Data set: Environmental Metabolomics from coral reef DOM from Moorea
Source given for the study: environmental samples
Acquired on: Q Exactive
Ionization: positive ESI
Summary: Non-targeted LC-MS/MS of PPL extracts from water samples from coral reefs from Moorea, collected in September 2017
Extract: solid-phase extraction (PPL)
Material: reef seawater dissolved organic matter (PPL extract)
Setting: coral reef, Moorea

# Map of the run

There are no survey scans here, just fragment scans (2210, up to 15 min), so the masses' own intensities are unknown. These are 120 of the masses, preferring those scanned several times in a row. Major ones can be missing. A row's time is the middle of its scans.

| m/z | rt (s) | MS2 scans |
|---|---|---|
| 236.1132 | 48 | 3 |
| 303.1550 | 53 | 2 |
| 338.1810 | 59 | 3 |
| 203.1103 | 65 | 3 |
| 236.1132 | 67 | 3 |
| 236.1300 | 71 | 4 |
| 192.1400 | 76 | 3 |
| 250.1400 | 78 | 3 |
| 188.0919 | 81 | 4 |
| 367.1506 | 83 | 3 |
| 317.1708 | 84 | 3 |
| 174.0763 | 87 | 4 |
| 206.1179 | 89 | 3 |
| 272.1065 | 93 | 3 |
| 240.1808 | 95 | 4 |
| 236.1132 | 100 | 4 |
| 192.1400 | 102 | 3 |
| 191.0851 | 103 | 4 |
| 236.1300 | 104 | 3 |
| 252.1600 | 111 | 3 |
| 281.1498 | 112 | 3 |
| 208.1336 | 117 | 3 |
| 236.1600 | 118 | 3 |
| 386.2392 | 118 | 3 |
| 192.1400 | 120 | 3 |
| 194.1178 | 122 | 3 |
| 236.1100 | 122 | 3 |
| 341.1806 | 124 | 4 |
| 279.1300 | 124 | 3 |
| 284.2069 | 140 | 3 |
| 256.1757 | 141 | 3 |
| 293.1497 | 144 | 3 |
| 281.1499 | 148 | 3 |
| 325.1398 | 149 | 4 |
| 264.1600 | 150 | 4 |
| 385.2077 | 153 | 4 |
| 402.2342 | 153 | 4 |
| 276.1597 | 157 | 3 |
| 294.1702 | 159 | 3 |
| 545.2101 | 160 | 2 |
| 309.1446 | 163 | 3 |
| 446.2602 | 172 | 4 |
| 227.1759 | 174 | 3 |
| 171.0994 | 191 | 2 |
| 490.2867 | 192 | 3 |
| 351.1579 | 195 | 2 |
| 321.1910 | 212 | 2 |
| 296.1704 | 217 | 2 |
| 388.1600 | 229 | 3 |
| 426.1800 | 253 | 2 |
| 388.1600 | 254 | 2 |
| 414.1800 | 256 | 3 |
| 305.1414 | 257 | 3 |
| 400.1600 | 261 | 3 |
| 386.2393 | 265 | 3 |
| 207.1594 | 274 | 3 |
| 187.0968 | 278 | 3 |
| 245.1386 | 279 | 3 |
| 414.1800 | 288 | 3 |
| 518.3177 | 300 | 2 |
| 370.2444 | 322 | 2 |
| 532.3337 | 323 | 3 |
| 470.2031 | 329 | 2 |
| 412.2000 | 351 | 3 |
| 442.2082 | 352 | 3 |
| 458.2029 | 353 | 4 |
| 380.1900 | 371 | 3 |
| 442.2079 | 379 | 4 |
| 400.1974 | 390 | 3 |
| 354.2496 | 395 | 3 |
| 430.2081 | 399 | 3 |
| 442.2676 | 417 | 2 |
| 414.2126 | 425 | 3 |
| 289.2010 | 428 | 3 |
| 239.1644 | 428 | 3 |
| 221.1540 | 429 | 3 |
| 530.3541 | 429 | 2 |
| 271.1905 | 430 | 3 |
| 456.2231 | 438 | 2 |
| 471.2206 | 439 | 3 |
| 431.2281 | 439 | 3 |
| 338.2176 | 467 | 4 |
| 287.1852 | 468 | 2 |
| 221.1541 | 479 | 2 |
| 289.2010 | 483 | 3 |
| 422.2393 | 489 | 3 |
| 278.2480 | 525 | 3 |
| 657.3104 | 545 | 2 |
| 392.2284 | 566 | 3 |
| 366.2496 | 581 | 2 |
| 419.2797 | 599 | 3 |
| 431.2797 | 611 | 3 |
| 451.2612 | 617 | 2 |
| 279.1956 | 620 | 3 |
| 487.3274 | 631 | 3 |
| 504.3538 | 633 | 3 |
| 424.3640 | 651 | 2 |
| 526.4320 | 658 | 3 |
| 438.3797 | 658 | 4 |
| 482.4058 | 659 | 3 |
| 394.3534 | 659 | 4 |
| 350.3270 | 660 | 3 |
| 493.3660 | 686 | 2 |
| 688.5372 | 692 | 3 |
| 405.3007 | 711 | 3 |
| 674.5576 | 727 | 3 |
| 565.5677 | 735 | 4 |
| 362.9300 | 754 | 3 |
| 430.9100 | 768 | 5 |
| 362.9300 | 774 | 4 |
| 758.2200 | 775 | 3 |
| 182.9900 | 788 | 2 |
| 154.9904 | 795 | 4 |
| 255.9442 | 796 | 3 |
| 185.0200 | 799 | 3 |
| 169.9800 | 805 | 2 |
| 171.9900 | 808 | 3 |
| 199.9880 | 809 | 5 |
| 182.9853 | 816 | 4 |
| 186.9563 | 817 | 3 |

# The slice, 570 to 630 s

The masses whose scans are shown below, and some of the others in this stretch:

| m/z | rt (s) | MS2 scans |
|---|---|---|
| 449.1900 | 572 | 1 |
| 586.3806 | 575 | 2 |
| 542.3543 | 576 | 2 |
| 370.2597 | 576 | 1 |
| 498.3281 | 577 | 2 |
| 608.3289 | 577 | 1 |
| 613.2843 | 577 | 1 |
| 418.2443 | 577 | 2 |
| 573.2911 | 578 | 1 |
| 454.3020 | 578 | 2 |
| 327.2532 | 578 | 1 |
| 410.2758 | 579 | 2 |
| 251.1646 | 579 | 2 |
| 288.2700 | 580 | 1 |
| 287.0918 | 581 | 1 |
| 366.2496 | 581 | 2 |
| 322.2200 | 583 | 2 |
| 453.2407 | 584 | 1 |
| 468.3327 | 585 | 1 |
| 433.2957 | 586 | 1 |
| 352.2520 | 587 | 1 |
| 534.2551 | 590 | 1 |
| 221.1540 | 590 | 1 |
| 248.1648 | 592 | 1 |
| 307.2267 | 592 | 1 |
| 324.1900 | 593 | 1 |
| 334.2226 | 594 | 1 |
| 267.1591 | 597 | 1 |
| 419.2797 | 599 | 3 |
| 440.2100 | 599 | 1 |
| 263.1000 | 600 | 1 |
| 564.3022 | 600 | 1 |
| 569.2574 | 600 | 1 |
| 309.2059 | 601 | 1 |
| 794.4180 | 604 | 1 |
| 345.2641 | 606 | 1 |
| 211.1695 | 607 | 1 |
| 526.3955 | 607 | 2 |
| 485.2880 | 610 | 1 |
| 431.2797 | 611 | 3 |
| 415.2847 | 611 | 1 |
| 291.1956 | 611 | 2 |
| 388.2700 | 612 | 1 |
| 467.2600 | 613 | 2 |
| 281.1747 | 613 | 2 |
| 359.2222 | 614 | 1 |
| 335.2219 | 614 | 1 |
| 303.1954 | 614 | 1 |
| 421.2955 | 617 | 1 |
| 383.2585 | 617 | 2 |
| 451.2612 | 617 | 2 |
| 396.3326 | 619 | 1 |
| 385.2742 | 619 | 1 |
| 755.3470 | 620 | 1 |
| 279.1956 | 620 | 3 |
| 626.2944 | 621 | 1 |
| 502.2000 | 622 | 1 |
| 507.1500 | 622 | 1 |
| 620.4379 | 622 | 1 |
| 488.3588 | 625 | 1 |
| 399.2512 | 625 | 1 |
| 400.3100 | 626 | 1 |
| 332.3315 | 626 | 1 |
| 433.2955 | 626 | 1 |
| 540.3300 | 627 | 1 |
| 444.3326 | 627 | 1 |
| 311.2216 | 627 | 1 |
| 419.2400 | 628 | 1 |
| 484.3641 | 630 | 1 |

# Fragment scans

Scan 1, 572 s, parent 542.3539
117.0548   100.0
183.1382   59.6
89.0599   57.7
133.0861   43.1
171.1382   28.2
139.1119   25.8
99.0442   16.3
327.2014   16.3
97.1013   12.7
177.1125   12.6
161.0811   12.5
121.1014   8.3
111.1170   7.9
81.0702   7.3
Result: Ion C25H52NO11+, likely [M+NH4]+ of C25H48O11; structure open.
Fragment ions: 327.2014 C14H31O8+; 183.1382 C11H19O2+; 177.1125 C8H17O4+; 171.1382 C10H19O2+; 161.0811 C7H13O4+; 139.1119 C9H15O+; 133.0861 C6H13O3+; 121.1014 C9H13+; 117.0548 C5H9O3+; 111.1170 C8H15+; 99.0442 C5H7O2+; 97.1013 C7H13+; 89.0599 C4H9O2+; 81.0702 C6H9+

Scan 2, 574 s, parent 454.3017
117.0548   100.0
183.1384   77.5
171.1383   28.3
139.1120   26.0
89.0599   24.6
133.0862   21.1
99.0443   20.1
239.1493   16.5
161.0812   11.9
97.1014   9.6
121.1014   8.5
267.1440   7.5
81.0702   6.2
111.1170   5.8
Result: Ion C21H44NO9+, likely [M+NH4]+ of C21H40O9; structure open.
Fragment ions: 267.1440 C11H23O7+; 239.1493 C10H23O6+; 183.1384 C11H19O2+; 171.1383 C10H19O2+; 161.0812 C7H13O4+; 139.1120 C9H15O+; 133.0862 C6H13O3+; 121.1014 C9H13+; 117.0548 C5H9O3+; 111.1170 C8H15+; 99.0443 C5H7O2+; 97.1014 C7H13+; 89.0599 C4H9O2+; 81.0702 C6H9+
Possible structures for C21H40O9 [M+NH4]+ (probability): COC(=O)CCCCCCCCOCCOCCOCCOCCOCC(=O)OC (in silico) 0.15; something else 0.85

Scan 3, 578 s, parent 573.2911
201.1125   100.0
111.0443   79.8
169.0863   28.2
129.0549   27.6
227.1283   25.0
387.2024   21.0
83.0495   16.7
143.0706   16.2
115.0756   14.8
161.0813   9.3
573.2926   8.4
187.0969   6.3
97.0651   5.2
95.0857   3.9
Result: Tentative composition C28H45O12+. Another ion of the same compound would help confirm this.
Fragment ions: 573.2926 precursor; 387.2024 C19H31O8+; 227.1283 C12H19O4+; 201.1125 C10H17O4+; 187.0969 C9H15O4+; 169.0863 C9H13O3+; 161.0813 C7H13O4+; 143.0706 C7H11O3+; 129.0549 C6H9O3+; 115.0756 C6H11O2+; 111.0443 C6H7O2+; 97.0651 C6H9O+; 83.0495 C5H7O+

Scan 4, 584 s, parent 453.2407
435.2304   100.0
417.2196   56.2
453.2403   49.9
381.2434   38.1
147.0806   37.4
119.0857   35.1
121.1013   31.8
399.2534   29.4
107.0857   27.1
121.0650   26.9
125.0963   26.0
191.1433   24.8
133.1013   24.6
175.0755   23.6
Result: Losses from the precursor: H2O to 435.2304, 2 H2O to 417.2196. Fragments with one fitting formula: 133.1013 C10H13+, 125.0963 C8H13O+, 121.1013 C9H13+, 121.0650 C8H9O+, 119.0857 C9H11+, 107.0857 C8H11+. Tentative formulas, best first: C25H38ClO5+ 0.14.

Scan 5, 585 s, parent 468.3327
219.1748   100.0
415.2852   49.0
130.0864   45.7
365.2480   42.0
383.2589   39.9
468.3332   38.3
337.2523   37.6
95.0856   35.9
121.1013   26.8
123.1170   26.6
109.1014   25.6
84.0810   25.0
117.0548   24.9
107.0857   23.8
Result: The ion is C26H46NO6+.
Fragment ions: 468.3332 precursor; 415.2852 C26H39O4+; 383.2589 C25H35O3+; 365.2480 C25H33O2+; 337.2523 C24H33O+; 219.1748 C15H23O+; 123.1170 C9H15+; 121.1013 C9H13+; 117.0548 C5H9O3+; 109.1014 C8H13+; 107.0857 C8H11+; 95.0856 C7H11+

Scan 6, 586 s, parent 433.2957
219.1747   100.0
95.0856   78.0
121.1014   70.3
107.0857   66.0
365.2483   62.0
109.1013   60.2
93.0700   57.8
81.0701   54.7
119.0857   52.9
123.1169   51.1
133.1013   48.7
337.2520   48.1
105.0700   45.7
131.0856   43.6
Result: The ion is C26H41O5+.
Fragment ions: 365.2483 C25H33O2+; 337.2520 C24H33O+; 219.1747 C15H23O+; 133.1013 C10H13+; 131.0856 C10H11+; 123.1169 C9H15+; 121.1014 C9H13+; 119.0857 C9H11+; 109.1013 C8H13+; 107.0857 C8H11+; 105.0700 C8H9+; 95.0856 C7H11+; 93.0700 C7H9+; 81.0701 C6H9+

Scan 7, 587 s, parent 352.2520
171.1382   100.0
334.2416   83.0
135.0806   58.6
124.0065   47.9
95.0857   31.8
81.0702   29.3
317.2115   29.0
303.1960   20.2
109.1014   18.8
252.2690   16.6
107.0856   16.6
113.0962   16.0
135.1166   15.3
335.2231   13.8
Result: The ion is C17H38NO4S+.
Fragment ions: 334.2416 C17H36NO3S+; 252.2690 C17H34N+; 171.1382 C10H19O2+; 135.1166 C10H15+; 135.0806 C9H11O+; 124.0065 C2H6NO3S+; 113.0962 C7H13O+; 109.1014 C8H13+; 107.0856 C8H11+; 95.0857 C7H11+; 81.0702 C6H9+

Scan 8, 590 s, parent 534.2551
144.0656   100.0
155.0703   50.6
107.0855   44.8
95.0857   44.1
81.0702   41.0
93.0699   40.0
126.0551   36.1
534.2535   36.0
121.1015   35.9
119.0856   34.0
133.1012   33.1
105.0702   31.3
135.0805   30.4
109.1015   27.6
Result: Tentative composition C24H40NO12+.
Fragment ions: 534.2535 precursor; 155.0703 C8H11O3+; 144.0656 C6H10NO3+; 135.0805 C9H11O+; 133.1012 C10H13+; 126.0551 C6H8NO2+; 121.1015 C9H13+; 119.0856 C9H11+; 109.1015 C8H13+; 107.0855 C8H11+; 105.0702 C8H9+; 95.0857 C7H11+; 93.0699 C7H9+; 81.0702 C6H9+

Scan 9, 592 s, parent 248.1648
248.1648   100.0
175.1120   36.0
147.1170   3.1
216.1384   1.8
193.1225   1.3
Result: The ion is C15H22NO2+.
Fragment ions: 248.1648 precursor; 216.1384 C14H18NO+; 175.1120 C12H15O+; 147.1170 C11H15+

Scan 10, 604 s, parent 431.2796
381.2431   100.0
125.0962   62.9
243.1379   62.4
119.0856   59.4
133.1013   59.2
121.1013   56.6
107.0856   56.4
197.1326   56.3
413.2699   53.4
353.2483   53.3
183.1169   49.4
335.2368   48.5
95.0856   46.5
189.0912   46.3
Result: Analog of Bufalin (CC12CCC(O)CC1CCC1C2CCC2(C)C(c3ccc(=O)oc3)CCC12O); mass difference +44.0262, +C2H4O. So [M+H]+ of C26H38O5. Treat the relationship as a lead only.
Fragment ions: 413.2699 C26H37O4+; 197.1326 C15H17+; 189.0912 C12H13O2+; 183.1169 C14H15+; 133.1013 C10H13+; 125.0962 C8H13O+; 121.1013 C9H13+; 119.0856 C9H11+; 107.0856 C8H11+; 95.0856 C7H11+

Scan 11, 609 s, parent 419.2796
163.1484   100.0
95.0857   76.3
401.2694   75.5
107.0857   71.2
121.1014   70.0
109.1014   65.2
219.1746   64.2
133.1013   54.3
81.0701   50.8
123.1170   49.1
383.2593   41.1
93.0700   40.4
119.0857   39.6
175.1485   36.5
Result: The ion is C25H39O5+.
Fragment ions: 401.2694 C25H37O4+; 383.2593 C25H35O3+; 219.1746 C15H23O+; 175.1485 C13H19+; 163.1484 C12H19+; 133.1013 C10H13+; 123.1170 C9H15+; 121.1014 C9H13+; 119.0857 C9H11+; 109.1014 C8H13+; 107.0857 C8H11+; 95.0857 C7H11+; 93.0700 C7H9+; 81.0701 C6H9+

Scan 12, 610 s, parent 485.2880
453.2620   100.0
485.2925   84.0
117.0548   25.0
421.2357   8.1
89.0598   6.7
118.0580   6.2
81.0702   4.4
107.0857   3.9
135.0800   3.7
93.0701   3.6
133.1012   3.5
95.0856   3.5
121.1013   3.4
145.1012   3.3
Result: Losses from the precursor: CH4O to 453.2620. Tentative formulas, best first: C22H46O9P+ 0.57. Top candidate: [M+H]+ of C22H45O9P. If C22H46O9P+: assigned ions: 453.2620 C21H42O8P+, 421.2357 C20H38O7P+, 117.0548 C5H9O3+, 89.0598 C4H9O2+, 81.0702 C6H9+.

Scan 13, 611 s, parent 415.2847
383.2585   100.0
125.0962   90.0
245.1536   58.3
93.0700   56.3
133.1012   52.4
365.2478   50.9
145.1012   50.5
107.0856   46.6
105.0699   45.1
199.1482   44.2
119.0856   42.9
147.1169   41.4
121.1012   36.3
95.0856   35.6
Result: The ion is C26H39O4+.
Fragment ions: 383.2585 C25H35O3+; 365.2478 C25H33O2+; 245.1536 C16H21O2+; 199.1482 C15H19+; 147.1169 C11H15+; 145.1012 C11H13+; 133.1012 C10H13+; 125.0962 C8H13O+; 121.1012 C9H13+; 119.0856 C9H11+; 107.0856 C8H11+; 105.0699 C8H9+; 95.0856 C7H11+; 93.0700 C7H9+

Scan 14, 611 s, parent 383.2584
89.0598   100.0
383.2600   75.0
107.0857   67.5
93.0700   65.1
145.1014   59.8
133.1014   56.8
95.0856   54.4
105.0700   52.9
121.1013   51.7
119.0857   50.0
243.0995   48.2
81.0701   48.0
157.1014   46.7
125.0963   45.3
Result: The ion is C25H35O3+.
Fragment ions: 383.2600 precursor; 157.1014 C12H13+; 145.1014 C11H13+; 133.1014 C10H13+; 125.0963 C8H13O+; 121.1013 C9H13+; 119.0857 C9H11+; 107.0857 C8H11+; 105.0700 C8H9+; 95.0856 C7H11+; 93.0700 C7H9+; 81.0701 C6H9+

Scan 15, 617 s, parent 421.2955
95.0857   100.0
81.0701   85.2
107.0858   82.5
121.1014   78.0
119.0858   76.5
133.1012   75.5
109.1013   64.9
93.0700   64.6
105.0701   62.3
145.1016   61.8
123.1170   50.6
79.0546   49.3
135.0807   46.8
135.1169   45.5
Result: The ion is C25H41O5+.
Fragment ions: 145.1016 C11H13+; 135.1169 C10H15+; 135.0807 C9H11O+; 133.1012 C10H13+; 123.1170 C9H15+; 121.1014 C9H13+; 119.0858 C9H11+; 109.1013 C8H13+; 107.0858 C8H11+; 105.0701 C8H9+; 95.0857 C7H11+; 93.0700 C7H9+; 81.0701 C6H9+; 79.0546 C6H7+

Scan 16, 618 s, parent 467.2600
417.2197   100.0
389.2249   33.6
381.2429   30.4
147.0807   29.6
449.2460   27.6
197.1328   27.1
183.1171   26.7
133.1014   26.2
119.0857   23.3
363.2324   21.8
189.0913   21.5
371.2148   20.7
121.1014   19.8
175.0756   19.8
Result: Fragments with one fitting formula: 133.1014 C10H13+, 121.1014 C9H13+, 119.0857 C9H11+.

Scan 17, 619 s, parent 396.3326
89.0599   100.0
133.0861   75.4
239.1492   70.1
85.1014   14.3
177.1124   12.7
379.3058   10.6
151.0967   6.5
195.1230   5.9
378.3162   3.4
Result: Ion C20H46NO6+, likely [M+NH4]+ of C20H42O6; structure open.
Fragment ions: 379.3058 C20H43O6+; 239.1492 C10H23O6+; 195.1230 C8H19O5+; 177.1124 C8H17O4+; 151.0967 C6H15O4+; 133.0861 C6H13O3+; 89.0599 C4H9O2+; 85.1014 C6H13+
Possible structures for C20H42O6 [M+NH4]+ (probability): 2-[2-[2-[2-(2-decoxyethoxy)ethoxy]ethoxy]ethoxy]ethanol, CCCCCCCCCCOCCOCCOCCOCCOCCO 0.52; CCCCC(C)CCCCOCCOCCOCCOCCOCCO 0.06; CCCCCCC(C)CCOCCOCCOCCOCCOCCO 0.05; CC(C)CCCCCCCOCCOCCOCCOCCOCCO 0.04; CCCCCC(C)CCCOCCOCCOCCOCCOCCO 0.04; something else 0.29

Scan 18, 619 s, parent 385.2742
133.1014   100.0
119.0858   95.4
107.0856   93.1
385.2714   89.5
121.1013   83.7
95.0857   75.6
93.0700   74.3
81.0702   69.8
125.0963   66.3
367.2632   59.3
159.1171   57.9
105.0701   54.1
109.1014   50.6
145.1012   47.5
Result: The ion is C25H37O3+.
Fragment ions: 385.2714 precursor; 367.2632 C25H35O2+; 159.1171 C12H15+; 145.1012 C11H13+; 133.1014 C10H13+; 125.0963 C8H13O+; 121.1013 C9H13+; 119.0858 C9H11+; 109.1014 C8H13+; 107.0856 C8H11+; 105.0701 C8H9+; 95.0857 C7H11+; 93.0700 C7H9+; 81.0702 C6H9+

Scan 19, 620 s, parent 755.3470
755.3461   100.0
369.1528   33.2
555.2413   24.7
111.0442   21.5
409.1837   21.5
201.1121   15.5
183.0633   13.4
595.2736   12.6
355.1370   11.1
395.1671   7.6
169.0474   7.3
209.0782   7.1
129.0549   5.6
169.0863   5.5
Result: Ion C35H56NaO16+, likely [M+Na]+ of C35H56O16; structure open.
Fragment ions: 755.3461 precursor; 595.2736 C28H44NaO12+; 555.2413 C25H40NaO12+; 409.1837 C19H30NaO8+; 395.1671 C18H28NaO8+; 369.1528 C16H26NaO8+; 355.1370 C15H24NaO8+; 209.0782 C9H14NaO4+; 201.1121 C10H17O4+; 183.0633 C7H12NaO4+; 169.0863 C9H13O3+; 169.0474 C6H10NaO4+; 129.0549 C6H9O3+; 111.0442 C6H7O2+

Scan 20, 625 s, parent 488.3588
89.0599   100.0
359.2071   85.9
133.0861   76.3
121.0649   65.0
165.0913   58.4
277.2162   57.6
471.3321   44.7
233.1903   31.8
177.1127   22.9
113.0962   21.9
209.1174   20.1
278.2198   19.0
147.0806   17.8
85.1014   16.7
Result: [M+NH4]+ of C26H46O7, probably CC(C)(C)CC(C)(C)c1ccc(OCCOCCOCCOCCOCCOCCO)cc1.
Fragment ions: 471.3321 C26H47O7+; 359.2071 C18H31O7+ (piece *c1ccc(OCCOCCOCCOCCOCCOCCO)cc1); 233.1903 C16H25O+ (piece *CCOc1ccc(C(C)(C)CC(C)(C)C)cc1); 209.1174 C12H17O3+; 165.0913 C10H13O2+; 147.0806 C10H11O+; 121.0649 C8H9O+; 113.0962 C7H13O+; 85.1014 C6H13+
Possible structures for C26H46O7 [M+NH4]+ (probability): CC(C)(C)CC(C)(C)c1ccc(OCCOCCOCCOCCOCCOCCO)cc1 0.76; something else 0.24

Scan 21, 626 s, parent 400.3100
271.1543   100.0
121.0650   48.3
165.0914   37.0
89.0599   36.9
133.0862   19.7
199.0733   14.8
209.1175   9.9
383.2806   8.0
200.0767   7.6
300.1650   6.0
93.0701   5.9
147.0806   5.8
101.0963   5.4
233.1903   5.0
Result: Fragments with one fitting formula: 165.0914 C10H13O2+, 133.0862 C6H13O3+, 121.0650 C8H9O+, 101.0963 C6H13O+, 93.0701 C7H9+, 89.0599 C4H9O2+. Commonly read as 133.0862 (polyethylene glycol unit), 89.0599 (polyethylene glycol unit), though other structures fit.

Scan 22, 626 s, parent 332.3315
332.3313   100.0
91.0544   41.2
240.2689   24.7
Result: [M]+ of C23H42N: Benzyl-dimethyl-tetradecylammonium, CCCCCCCCCCCCCC[N+](C)(C)Cc1ccccc1, or an isomer much like it. Likely class: Benzene and substituted derivatives.
Fragment ions: 332.3313 precursor; 240.2689 C16H34N+; 91.0544 C7H7+

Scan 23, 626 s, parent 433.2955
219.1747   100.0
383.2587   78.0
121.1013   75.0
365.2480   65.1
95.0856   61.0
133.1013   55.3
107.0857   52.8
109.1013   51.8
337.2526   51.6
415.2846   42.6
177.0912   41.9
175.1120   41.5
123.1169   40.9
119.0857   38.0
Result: The ion is C26H41O5+.
Fragment ions: 415.2846 C26H39O4+; 383.2587 C25H35O3+; 365.2480 C25H33O2+; 337.2526 C24H33O+; 219.1747 C15H23O+; 177.0912 C11H13O2+; 175.1120 C12H15O+; 133.1013 C10H13+; 123.1169 C9H15+; 121.1013 C9H13+; 119.0857 C9H11+; 109.1013 C8H13+; 107.0857 C8H11+; 95.0856 C7H11+

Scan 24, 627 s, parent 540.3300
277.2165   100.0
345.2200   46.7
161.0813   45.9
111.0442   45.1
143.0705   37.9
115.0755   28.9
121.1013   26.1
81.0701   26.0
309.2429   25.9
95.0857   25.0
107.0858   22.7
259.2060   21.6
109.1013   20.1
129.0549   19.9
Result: Tentative formulas, best first: C25H51NO9P+ 0.55. Top candidate: [M+H]+ of C25H50NO9P. If C25H51NO9P+: fragments: 345.2200 C18H34O4P+, 309.2429 C19H33O3+, 277.2165 C18H29O2+, 259.2060 C18H27O+, 161.0813 C7H13O4+, 143.0705 C7H11O3+, 129.0549 C6H9O3+, 121.1013 C9H13+, 115.0755 C6H11O2+, 111.0442 C6H7O2+, 109.1013 C8H13+, 107.0858 C8H11+, 95.0857 C7H11+, 81.0701 C6H9+.

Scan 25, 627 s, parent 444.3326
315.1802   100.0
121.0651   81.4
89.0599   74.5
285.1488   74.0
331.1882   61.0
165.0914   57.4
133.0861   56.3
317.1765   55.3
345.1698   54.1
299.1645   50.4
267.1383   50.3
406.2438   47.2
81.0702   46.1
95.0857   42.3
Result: Tentative composition C24H46NO6+.
Fragment ions: 315.1802 C16H27O6+; 165.0914 C10H13O2+; 121.0651 C8H9O+; 95.0857 C7H11+; 81.0702 C6H9+

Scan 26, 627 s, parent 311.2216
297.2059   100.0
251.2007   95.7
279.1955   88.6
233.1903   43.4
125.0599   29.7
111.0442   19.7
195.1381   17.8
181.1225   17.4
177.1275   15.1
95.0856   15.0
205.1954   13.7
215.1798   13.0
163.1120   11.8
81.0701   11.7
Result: Ion C18H31O4+, likely [M+H]+ of C18H30O4; structure open.
Fragment ions: 297.2059 C17H29O4+; 279.1955 C17H27O3+; 251.2007 C16H27O2+; 233.1903 C16H25O+; 215.1798 C16H23+; 205.1954 C15H25+; 195.1381 C12H19O2+; 181.1225 C11H17O2+; 177.1275 C12H17O+; 163.1120 C11H15O+; 125.0599 C7H9O2+; 111.0442 C6H7O2+; 95.0856 C7H11+; 81.0701 C6H9+

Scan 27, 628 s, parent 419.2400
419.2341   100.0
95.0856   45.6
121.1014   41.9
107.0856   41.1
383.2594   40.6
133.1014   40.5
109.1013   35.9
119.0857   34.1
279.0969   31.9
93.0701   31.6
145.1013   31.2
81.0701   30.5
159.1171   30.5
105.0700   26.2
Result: Fragments with one fitting formula: 159.1171 C12H15+, 145.1013 C11H13+, 133.1014 C10H13+, 121.1014 C9H13+, 119.0857 C9H11+, 109.1013 C8H13+, 107.0856 C8H11+, 105.0700 C8H9+, 95.0856 C7H11+, 93.0701 C7H9+, 81.0701 C6H9+. Tentative formulas, best first: C20H39N2O3S2+ 0.13. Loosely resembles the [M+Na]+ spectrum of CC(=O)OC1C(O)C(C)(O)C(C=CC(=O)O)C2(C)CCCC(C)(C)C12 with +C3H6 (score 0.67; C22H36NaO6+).

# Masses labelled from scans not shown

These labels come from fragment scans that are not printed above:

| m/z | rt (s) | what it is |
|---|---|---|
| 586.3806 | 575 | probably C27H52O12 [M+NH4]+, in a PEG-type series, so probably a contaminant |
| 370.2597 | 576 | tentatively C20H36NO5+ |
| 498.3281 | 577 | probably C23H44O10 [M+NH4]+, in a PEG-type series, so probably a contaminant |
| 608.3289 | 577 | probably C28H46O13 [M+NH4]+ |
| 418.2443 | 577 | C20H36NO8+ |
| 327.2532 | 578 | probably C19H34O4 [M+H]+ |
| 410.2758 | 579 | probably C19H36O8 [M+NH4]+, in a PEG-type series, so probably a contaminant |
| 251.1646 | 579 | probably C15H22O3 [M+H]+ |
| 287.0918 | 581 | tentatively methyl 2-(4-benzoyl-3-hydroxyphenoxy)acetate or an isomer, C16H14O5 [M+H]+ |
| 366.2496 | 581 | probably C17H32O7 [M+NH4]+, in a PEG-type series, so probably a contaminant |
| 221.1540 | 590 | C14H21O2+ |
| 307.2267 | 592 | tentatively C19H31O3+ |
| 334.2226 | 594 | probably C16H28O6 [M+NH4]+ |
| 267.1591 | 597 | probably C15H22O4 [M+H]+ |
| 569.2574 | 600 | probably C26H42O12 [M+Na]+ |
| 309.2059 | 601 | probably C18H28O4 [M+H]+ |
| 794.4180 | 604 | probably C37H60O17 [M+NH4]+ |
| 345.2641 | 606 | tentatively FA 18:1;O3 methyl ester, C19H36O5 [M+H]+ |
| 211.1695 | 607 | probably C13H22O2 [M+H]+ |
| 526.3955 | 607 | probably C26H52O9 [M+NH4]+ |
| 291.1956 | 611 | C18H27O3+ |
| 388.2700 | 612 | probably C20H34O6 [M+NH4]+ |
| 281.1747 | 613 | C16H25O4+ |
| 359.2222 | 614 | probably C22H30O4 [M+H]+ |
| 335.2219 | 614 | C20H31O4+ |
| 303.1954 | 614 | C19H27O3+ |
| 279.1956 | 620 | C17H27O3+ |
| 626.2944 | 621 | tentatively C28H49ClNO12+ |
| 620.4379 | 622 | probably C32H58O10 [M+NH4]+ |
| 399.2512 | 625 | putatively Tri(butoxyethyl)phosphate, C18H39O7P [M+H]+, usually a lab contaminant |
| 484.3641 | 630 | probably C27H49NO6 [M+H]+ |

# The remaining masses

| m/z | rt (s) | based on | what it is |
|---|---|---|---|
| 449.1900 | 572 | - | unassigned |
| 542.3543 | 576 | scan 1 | probably C25H48O11 [M+NH4]+, in a PEG-type series, so probably a contaminant |
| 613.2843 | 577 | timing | probably [M+Na]+ of the molecule that gives 608.3289 (C28H46O13) |
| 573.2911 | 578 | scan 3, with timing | probably [M+H-H2O]+ of the molecule that gives 608.3289 (C28H46O13) |
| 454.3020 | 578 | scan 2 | probably C21H40O9 [M+NH4]+, in a PEG-type series, so probably a contaminant |
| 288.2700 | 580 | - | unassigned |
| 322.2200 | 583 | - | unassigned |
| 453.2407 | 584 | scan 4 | unassigned |
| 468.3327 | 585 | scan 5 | C26H46NO6+ |
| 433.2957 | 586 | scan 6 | C26H41O5+ |
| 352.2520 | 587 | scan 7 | C17H38NO4S+ |
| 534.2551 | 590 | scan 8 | tentatively C24H40NO12+ |
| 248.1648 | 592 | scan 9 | C15H22NO2+ |
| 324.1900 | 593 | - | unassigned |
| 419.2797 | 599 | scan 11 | C25H39O5+ |
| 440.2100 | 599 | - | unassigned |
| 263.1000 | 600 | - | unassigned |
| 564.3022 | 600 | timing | probably [M+NH4]+ of the molecule that gives 569.2574 (C26H42O12) |
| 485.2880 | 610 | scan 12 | unassigned |
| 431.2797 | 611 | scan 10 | probably C26H38O5 [M+H]+ |
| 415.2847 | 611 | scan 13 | C26H39O4+ |
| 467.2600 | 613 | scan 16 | unassigned |
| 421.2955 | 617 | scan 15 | C25H41O5+ |
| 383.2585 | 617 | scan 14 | C25H35O3+ |
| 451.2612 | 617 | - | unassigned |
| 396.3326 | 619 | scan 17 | probably C20H42O6 [M+NH4]+ |
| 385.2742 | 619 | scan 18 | C25H37O3+ |
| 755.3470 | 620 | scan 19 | probably C35H56O16 [M+Na]+ |
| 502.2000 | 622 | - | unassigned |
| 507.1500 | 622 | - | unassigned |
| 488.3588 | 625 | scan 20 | likely CC(C)(C)CC(C)(C)c1ccc(OCCOCCOCCOCCOCCOCCO)cc1, C26H46O7 [M+NH4]+, usually a lab contaminant |
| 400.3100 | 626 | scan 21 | unassigned |
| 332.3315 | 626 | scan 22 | Benzyl-dimethyl-tetradecylammonium or an isomer, C23H42N [M]+, usually a lab contaminant |
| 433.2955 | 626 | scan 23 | C26H41O5+ |
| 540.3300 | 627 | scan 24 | unassigned |
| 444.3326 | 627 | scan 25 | tentatively C24H46NO6+ |
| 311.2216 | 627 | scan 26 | probably C18H30O4 [M+H]+ |
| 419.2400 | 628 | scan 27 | unassigned |

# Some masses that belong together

- At 577 s, 3 masses probably come from one molecule, C28H46O13: 608.3289 [M+NH4]+, 613.2843 [M+Na]+ and 573.2911 [M+H-H2O]+.
- At 600 s, 2 masses probably come from one molecule, C26H42O12: 569.2574 [M+Na]+ and 564.3022 [M+NH4]+.